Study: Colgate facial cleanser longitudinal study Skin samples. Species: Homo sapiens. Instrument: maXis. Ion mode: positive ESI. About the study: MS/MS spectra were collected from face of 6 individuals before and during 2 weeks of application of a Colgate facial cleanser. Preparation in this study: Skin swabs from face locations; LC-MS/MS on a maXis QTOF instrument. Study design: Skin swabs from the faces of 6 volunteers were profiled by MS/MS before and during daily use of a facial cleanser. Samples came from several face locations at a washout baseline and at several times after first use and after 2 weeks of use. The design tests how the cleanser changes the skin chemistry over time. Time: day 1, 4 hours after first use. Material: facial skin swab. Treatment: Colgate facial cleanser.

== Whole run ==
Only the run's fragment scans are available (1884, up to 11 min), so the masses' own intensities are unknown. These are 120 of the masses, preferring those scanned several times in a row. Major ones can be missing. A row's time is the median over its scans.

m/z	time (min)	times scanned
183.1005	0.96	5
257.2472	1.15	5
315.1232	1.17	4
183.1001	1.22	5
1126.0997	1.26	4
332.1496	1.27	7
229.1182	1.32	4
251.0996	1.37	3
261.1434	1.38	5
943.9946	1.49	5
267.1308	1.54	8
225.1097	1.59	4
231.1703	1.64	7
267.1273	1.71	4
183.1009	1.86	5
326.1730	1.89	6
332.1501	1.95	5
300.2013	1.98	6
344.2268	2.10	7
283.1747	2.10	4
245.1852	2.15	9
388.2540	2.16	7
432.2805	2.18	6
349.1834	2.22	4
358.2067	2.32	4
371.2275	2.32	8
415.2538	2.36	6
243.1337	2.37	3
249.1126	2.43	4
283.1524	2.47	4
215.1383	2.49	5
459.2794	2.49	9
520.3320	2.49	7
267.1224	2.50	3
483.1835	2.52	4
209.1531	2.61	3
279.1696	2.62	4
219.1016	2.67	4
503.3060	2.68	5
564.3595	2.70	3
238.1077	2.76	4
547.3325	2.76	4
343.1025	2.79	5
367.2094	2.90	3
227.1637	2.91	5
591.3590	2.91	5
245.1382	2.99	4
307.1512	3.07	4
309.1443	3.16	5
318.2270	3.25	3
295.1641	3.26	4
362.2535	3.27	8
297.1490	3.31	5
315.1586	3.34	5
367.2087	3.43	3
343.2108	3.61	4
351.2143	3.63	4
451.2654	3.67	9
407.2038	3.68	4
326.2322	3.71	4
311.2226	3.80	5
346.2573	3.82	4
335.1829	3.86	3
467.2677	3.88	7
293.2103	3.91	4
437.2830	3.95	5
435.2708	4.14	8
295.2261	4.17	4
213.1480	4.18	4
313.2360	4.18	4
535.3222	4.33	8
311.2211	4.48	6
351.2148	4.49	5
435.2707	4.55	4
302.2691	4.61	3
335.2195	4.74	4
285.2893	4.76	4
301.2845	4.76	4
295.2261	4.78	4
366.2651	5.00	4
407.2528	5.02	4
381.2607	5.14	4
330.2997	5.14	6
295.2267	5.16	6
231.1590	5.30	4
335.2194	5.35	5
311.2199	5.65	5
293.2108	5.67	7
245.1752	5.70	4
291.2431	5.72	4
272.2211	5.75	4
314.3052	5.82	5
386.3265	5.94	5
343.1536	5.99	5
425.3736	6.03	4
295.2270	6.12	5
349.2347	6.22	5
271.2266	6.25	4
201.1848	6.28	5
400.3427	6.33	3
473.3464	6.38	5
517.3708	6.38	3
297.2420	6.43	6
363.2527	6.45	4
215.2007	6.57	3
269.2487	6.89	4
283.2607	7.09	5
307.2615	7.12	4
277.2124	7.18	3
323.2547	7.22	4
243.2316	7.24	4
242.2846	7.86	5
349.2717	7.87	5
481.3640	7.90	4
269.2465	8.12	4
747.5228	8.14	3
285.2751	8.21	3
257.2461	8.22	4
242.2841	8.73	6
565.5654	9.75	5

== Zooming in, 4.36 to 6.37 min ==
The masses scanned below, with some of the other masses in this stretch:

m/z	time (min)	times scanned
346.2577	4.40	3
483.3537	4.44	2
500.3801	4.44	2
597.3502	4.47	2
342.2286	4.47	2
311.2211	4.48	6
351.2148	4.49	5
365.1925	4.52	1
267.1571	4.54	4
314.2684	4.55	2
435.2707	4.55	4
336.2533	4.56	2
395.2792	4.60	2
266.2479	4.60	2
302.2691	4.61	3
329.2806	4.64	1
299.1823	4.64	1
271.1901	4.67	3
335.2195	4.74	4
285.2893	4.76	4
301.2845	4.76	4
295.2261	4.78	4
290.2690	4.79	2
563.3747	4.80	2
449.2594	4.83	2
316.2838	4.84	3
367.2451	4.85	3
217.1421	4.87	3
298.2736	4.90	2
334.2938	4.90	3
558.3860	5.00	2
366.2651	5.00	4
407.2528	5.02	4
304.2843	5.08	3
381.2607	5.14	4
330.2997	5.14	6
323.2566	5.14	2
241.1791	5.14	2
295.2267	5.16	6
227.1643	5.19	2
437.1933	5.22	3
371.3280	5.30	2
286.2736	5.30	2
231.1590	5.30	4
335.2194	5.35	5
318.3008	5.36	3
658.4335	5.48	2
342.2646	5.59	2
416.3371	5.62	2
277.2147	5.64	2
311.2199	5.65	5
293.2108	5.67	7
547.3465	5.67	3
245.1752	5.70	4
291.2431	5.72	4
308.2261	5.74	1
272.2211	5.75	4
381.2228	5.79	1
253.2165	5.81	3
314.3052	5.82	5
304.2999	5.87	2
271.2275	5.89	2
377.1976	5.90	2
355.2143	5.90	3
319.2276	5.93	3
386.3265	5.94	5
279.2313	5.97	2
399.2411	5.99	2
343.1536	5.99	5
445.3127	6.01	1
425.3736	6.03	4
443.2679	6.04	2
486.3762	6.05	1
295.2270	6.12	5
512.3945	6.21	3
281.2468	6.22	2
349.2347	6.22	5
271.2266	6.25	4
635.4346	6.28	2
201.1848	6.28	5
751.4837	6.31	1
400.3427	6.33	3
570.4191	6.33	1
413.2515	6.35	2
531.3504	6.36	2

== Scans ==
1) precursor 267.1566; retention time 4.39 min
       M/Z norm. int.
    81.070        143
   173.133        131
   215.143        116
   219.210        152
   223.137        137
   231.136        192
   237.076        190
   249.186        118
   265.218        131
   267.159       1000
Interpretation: Ion formula probably C15H23O4+. A better scan would help confirm this.

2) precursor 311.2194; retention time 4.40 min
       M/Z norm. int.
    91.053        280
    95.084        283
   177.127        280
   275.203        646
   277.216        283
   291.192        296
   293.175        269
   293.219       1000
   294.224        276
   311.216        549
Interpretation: No confident match or formula.

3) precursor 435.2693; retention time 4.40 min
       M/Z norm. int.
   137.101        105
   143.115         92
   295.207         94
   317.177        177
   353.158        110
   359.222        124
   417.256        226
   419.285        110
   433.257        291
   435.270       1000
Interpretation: Ion formula probably C25H39O6+. A better scan would help confirm this.

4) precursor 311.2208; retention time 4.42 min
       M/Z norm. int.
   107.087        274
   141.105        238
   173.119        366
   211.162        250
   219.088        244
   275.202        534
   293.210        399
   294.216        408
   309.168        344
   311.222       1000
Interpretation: The ion is C18H31O4+. Possibly formed in the source. Much of the strong signal is not assigned to this ion.

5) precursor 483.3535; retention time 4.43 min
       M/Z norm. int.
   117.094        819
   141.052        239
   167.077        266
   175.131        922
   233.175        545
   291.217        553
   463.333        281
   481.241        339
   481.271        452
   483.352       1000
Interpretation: [M+H]+ of C24H50O9; best candidate, uncertain: PPG (8), CC(O)COC(C)COC(C)COC(C)COC(C)COC(C)COC(C)COC(C)CO. Much of the strong signal is not assigned to this ion.

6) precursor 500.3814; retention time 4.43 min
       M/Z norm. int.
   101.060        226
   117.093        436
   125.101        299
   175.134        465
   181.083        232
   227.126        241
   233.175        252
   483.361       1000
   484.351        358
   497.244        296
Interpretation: Elutes with scan 5, and the two masses fit one molecule, C24H50O9, as [M+H]+ there and [M+NH4]+ here. That would make the ion C24H54NO9+.

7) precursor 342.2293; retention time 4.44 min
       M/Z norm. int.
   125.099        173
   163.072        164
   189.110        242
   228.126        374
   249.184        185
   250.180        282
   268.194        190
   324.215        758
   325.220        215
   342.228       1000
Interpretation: Ion formula probably C18H32NO5+. A better scan would help confirm this.

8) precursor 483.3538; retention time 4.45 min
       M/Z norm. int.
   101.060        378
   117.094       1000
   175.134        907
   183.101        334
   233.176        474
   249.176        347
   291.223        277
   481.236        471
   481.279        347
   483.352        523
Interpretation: Ion formula probably C24H51O9+. Much of the strong signal is not assigned to this ion.

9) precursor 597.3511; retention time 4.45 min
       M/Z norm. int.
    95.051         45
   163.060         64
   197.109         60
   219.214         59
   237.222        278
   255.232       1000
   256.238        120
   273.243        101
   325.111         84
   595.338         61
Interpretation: Ion formula probably C28H53O13+. A better scan would help confirm this.
Ranked candidates for C28H52O13 [M+H]+: 11% COC(=O)CCCCCCCCCCCCCCOC1OC(CO)C(OC2OC(CO)C(O)C(O)C2O)C(O)C1O | 9% CC(CCCCCCCCCCCCCC(=O)O)OC1OC(CO)C(O)C(O)C1OC1OC(CO)C(O)C(O)C1O | 8% COC(=O)CCCCCCCCCCCCCCOC1OC(COC2OC(CO)C(O)C(O)C2O)C(O)C(O)C1O | 5% O=C(O)CCCCCCCCCCCCCCCOC1OC(CO)C(O)C(O)C1OC1OC(CO)C(O)C(O)C1O | 4% CCCCCCCC(O)C(CCCCCC)C(=O)OCC1OC(OC2OC(CO)C(O)C(O)C2O)C(O)C(O)C1O | 63% other
Peaks: m/z 163.060 C6H11O5+ | m/z 237.222 C16H29O+ | m/z 255.232 C16H31O2+ | m/z 273.243 C16H33O3+ | m/z 325.111 C12H21O10+

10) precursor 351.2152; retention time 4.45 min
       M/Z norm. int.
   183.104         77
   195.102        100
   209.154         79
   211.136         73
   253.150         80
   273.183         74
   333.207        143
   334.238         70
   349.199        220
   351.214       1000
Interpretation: Ion formula probably C20H31O5+.

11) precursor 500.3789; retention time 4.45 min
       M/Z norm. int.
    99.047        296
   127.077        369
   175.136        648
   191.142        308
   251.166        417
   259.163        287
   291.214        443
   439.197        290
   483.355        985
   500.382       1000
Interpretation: Comes out with scan 5, and the two masses fit one molecule, C24H50O9, as [M+H]+ there and [M+NH4]+ here. The ion is then C24H54NO9+.

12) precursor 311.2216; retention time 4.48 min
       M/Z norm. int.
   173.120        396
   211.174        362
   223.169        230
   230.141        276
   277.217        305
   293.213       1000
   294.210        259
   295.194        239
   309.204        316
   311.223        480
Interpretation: Ion formula probably C18H31O4+. Much of the strong signal is not assigned to this ion.

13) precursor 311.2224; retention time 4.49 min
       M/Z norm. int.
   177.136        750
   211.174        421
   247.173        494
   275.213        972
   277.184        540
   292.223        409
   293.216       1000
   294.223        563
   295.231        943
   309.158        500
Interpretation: The ion is C18H31O4+. A better scan would help confirm this. Much of the strong signal is not assigned to this ion.

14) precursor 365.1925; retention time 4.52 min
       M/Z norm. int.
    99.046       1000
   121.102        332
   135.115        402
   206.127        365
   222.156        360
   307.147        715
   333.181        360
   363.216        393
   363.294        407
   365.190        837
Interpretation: Ion formula probably C20H29O6+. This spectrum alone may not be enough to confirm it. Much of the strong signal is not assigned to this ion.

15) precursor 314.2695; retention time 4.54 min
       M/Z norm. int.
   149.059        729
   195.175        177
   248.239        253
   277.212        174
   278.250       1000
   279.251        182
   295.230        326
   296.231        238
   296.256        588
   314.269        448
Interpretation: Ion formula probably C18H36NO3+.

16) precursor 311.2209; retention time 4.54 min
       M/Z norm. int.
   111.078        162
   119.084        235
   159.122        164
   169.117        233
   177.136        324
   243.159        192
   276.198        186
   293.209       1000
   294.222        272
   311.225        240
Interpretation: Ion formula probably C18H31O4+.

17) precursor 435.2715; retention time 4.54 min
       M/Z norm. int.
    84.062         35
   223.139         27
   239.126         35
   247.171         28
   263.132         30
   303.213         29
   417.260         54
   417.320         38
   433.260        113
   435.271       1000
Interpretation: Ion formula probably C25H39O6+. A better scan would help confirm this.

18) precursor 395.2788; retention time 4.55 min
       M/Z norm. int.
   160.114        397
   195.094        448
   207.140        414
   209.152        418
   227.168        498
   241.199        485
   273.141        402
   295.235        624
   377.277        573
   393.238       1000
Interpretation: Ion formula probably C23H39O5+. A better scan would help confirm this. Much of the strong signal is not assigned to this ion.

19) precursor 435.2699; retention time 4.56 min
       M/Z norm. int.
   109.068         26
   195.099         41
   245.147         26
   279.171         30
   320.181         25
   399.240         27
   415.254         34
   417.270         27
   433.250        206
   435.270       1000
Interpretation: Ion formula probably C25H39O6+. A better scan would help confirm this.

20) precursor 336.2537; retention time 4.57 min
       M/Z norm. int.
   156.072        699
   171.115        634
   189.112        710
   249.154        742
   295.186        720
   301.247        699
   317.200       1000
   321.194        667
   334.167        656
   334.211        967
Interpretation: No confident match or formula.

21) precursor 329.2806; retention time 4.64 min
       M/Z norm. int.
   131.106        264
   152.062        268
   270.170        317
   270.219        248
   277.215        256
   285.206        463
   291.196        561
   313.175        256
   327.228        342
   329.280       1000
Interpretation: Ion formula probably C18H37N2O3+. A better scan would help confirm this. Much of the strong signal is not assigned to this ion.

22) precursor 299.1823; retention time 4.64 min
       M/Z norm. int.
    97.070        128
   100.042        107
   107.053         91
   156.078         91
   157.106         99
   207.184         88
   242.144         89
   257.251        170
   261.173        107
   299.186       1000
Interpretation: No confident match or formula.

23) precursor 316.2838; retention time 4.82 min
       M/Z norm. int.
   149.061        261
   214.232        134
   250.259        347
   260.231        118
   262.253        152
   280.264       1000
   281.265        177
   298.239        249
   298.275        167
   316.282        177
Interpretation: The ion is C18H38NO3+.
Peaks: m/z 262.253 C18H32N+ (loss of 3 H2O) | m/z 280.264 C18H34NO+ (loss of 2 H2O) | m/z 298.275 C18H36NO2+ (loss of H2O) | m/z 316.282 C18H38NO3+ (precursor)

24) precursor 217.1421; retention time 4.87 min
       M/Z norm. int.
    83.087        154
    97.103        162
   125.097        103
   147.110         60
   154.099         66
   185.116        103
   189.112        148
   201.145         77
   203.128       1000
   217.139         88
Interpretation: Likely formula C11H20O4 ([M+H]+, ion C11H21O4+).
Ranked candidates for C11H20O4 [M+H]+: 41% Dimethyl azelate, COC(=O)CCCCCCCC(=O)OC | 6% Undecanedioic acid, O=C(O)CCCCCCCCCC(=O)O | 4% 10-Methoxy-10-oxodecanoic acid, COC(=O)CCCCCCCCC(=O)O | 49% other
Peaks: m/z 125.097 C8H13O+ (loss of C3H8O3) | m/z 185.116 C10H17O3+ (loss of CH4O) | m/z 189.112 C9H17O4+ (loss of C2H4) | m/z 203.128 C10H19O4+ (loss of CH2)

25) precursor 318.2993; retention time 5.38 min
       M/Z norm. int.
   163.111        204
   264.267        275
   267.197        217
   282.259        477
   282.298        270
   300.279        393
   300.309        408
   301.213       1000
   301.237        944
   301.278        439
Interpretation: Mass differences fit 3 H2O to 264.267.

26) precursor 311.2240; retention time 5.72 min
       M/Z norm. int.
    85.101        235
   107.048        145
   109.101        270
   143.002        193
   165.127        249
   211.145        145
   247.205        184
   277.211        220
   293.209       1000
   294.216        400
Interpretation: Likely formula C18H30O4 ([M+H]+, ion C18H31O4+). A better scan would help confirm this.
Peaks: m/z 85.101 C6H13+ | m/z 107.048 C7H7O+ | m/z 109.101 C8H13+ | m/z 165.127 C11H17O+ | m/z 247.205 C17H27O+ (loss of CH2O2 + H2O) | m/z 293.209 C18H29O3+ (loss of H2O)

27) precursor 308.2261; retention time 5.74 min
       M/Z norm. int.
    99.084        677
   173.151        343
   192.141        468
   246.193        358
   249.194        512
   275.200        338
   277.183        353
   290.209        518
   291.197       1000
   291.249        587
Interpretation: Mass differences fit CH5N to 277.183.

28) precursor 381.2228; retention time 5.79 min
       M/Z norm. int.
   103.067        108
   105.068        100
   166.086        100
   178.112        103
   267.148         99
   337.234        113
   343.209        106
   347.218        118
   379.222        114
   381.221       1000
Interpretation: Mass differences fit CO2 to 337.234.

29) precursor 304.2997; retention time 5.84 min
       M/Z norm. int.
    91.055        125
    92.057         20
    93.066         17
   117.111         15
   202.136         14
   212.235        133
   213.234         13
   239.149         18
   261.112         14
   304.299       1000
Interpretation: The ion is C21H38N+. Class: Benzene and substituted derivatives.
Peaks: m/z 91.055 C7H7+ | m/z 212.235 C14H30N+ (loss of C7H8) | m/z 304.299 C21H38N+ (precursor)

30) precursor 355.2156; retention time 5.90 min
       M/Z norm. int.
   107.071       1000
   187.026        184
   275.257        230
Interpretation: Likely 2-(2-dodecoxyethoxy)ethyl hydrogen sulfate, CCCCCCCCCCCCOCCOCCOS(=O)(=O)O or a close isomer (C16H34O6S, [M+H]+). Class: Organic sulfuric acids and derivatives.
Peaks: m/z 107.071 C4H11O3+ | m/z 187.026 C4H11O6S+ | m/z 275.257 C16H35O3+ (loss of SO3)

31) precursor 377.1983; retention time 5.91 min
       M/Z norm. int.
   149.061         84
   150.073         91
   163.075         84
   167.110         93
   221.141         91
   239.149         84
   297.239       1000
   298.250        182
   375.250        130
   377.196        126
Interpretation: Elutes with scan 30, and the two masses fit one molecule, C16H34O6S, as [M+H]+ there and [M+Na]+ here. So this ion is probably C16H34NaO6S+.
Ranked candidates for C16H34O6S [M+Na]+: 38% 2-(2-dodecoxyethoxy)ethyl hydrogen sulfate, CCCCCCCCCCCCOCCOCCOS(=O)(=O)O | 62% other
Peaks: m/z 163.075 C10H11O2+ | m/z 239.149 C10H23O6+ | m/z 297.239 C16H34NaO3+ (loss of SO3) | m/z 377.196 C16H34NaO6S+ (precursor)

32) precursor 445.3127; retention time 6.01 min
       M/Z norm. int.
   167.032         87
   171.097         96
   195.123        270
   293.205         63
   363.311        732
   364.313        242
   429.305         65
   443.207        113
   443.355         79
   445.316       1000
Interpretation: Ion formula probably C22H46NaO7+. This ion alone may not settle the call.
Peaks: m/z 171.097 C7H16NaO3+ | m/z 195.123 C8H19O5+ | m/z 363.311 C20H43O5+ (loss of C2H3NaO2) | m/z 445.316 C22H46NaO7+ (precursor)

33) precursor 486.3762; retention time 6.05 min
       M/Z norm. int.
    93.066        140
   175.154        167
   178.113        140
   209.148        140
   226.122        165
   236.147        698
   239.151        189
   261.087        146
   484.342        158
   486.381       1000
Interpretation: Ion formula probably C27H52NO6+. A better scan would help confirm this. Much of the strong signal is not assigned to this ion.

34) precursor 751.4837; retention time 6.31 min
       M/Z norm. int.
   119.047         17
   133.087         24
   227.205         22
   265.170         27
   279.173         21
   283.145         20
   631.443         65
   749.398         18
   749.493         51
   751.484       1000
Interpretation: The ion is C36H72NaO14+. This ion alone may not settle the call.

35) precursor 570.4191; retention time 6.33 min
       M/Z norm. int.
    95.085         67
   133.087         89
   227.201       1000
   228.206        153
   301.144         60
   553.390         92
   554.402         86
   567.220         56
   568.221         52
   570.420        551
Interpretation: Likely CCCCCCCCCCCC(=O)OCCOCCOCCOCCOCCOCCOCCOCCO or a close isomer (C28H56O10, [M+NH4]+).
Peaks: m/z 95.085 C7H11+ | m/z 133.087 C6H13O3+ | m/z 227.201 C14H27O2+ | m/z 553.390 C28H57O10+ (loss of NH3) | m/z 570.420 C28H60NO10+ (precursor)

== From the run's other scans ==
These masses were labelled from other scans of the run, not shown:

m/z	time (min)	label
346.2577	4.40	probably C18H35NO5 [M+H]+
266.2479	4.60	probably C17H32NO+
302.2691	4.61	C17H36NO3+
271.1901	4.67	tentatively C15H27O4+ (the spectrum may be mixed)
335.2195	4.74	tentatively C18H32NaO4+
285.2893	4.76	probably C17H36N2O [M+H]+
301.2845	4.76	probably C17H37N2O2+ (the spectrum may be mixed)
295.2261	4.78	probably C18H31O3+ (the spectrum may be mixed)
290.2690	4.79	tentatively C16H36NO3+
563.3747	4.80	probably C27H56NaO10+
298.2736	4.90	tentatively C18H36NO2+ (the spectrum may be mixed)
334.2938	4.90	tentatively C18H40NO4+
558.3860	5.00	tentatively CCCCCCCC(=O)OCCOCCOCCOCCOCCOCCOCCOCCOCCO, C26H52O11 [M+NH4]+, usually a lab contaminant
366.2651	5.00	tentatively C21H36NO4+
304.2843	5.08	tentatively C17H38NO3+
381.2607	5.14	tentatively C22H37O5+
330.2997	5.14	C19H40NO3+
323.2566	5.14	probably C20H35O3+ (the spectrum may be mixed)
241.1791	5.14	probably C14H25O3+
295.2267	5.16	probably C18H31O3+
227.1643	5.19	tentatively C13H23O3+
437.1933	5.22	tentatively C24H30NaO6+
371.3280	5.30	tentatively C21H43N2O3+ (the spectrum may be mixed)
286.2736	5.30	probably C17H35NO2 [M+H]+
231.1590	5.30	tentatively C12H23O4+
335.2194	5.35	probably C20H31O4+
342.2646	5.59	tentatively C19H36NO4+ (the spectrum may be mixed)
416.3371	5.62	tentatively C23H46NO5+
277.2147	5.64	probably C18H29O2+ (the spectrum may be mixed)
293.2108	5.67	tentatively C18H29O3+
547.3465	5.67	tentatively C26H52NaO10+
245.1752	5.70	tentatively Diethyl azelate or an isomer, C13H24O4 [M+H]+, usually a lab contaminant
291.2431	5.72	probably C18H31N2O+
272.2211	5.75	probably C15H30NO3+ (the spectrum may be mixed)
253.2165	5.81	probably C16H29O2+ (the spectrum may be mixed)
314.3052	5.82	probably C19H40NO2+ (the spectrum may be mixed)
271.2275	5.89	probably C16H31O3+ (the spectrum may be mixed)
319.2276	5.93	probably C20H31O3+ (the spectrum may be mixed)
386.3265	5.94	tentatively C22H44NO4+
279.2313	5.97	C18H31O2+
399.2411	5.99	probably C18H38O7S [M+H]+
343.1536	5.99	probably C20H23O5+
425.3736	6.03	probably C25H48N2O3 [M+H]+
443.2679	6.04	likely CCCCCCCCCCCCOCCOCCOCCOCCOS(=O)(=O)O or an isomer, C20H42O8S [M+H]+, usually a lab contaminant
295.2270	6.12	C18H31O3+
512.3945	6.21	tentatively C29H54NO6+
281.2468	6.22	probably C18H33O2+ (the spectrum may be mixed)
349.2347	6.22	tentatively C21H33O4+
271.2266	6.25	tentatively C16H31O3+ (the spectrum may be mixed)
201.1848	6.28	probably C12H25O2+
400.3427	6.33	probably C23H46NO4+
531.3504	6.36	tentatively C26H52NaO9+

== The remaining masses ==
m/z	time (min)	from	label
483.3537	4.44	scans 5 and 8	tentatively PPG (8), C24H50O9 [M+H]+ (the spectrum may be mixed), usually a lab contaminant
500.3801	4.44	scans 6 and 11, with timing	probably [M+NH4]+ of the molecule that gives 483.3537 (tentatively PPG (8)), usually a lab contaminant
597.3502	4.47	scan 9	tentatively C28H53O13+
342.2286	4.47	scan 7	tentatively C18H32NO5+
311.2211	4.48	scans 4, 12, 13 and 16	probably C18H31O4+ (the spectrum may be mixed)
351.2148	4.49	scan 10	tentatively C20H31O5+
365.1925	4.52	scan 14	tentatively C20H29O6+ (the spectrum may be mixed)
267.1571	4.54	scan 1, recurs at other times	tentatively C15H23O4+ (perhaps background, or a peak's tail)
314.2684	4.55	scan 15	tentatively C18H36NO3+
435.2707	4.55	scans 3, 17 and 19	tentatively C25H39O6+
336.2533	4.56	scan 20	no label
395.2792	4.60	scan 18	tentatively C23H39O5+ (the spectrum may be mixed)
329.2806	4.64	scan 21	tentatively C18H37N2O3+ (the spectrum may be mixed)
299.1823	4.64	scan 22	no label
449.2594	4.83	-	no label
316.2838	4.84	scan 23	C18H38NO3+
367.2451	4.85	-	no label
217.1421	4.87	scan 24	probably C11H20O4 [M+H]+
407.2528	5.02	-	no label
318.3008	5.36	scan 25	no label
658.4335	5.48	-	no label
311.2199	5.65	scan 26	probably C18H30O4 [M+H]+
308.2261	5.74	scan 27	no label
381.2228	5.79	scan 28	no label
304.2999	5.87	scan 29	C21H38N+
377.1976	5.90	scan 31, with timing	probably [M+Na]+ of the molecule that gives 355.2143 (likely 2-(2-dodecoxyethoxy)ethyl hydrogen sulfate or an isomer), usually a lab contaminant
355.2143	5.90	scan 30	likely 2-(2-dodecoxyethoxy)ethyl hydrogen sulfate or an isomer, C16H34O6S [M+H]+, usually a lab contaminant
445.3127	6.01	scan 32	tentatively C22H46NaO7+
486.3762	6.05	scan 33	tentatively C27H52NO6+ (the spectrum may be mixed)
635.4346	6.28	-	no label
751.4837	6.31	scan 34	probably C36H72NaO14+
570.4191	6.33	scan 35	likely CCCCCCCCCCCC(=O)OCCOCCOCCOCCOCCOCCOCCOCCO or an isomer, C28H56O10 [M+NH4]+, usually a lab contaminant
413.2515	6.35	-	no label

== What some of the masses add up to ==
- At 4.44 min, 2 masses probably come from one molecule, tentatively PPG (8) (C24H50O9), usually a lab contaminant: 483.3537 [M+H]+ and 500.3801 [M+NH4]+.
- At 5.90 min, 2 masses probably come from one molecule, likely 2-(2-dodecoxyethoxy)ethyl hydrogen sulfate or an isomer (C16H34O6S), usually a lab contaminant: 355.2143 [M+H]+ and 377.1976 [M+Na]+.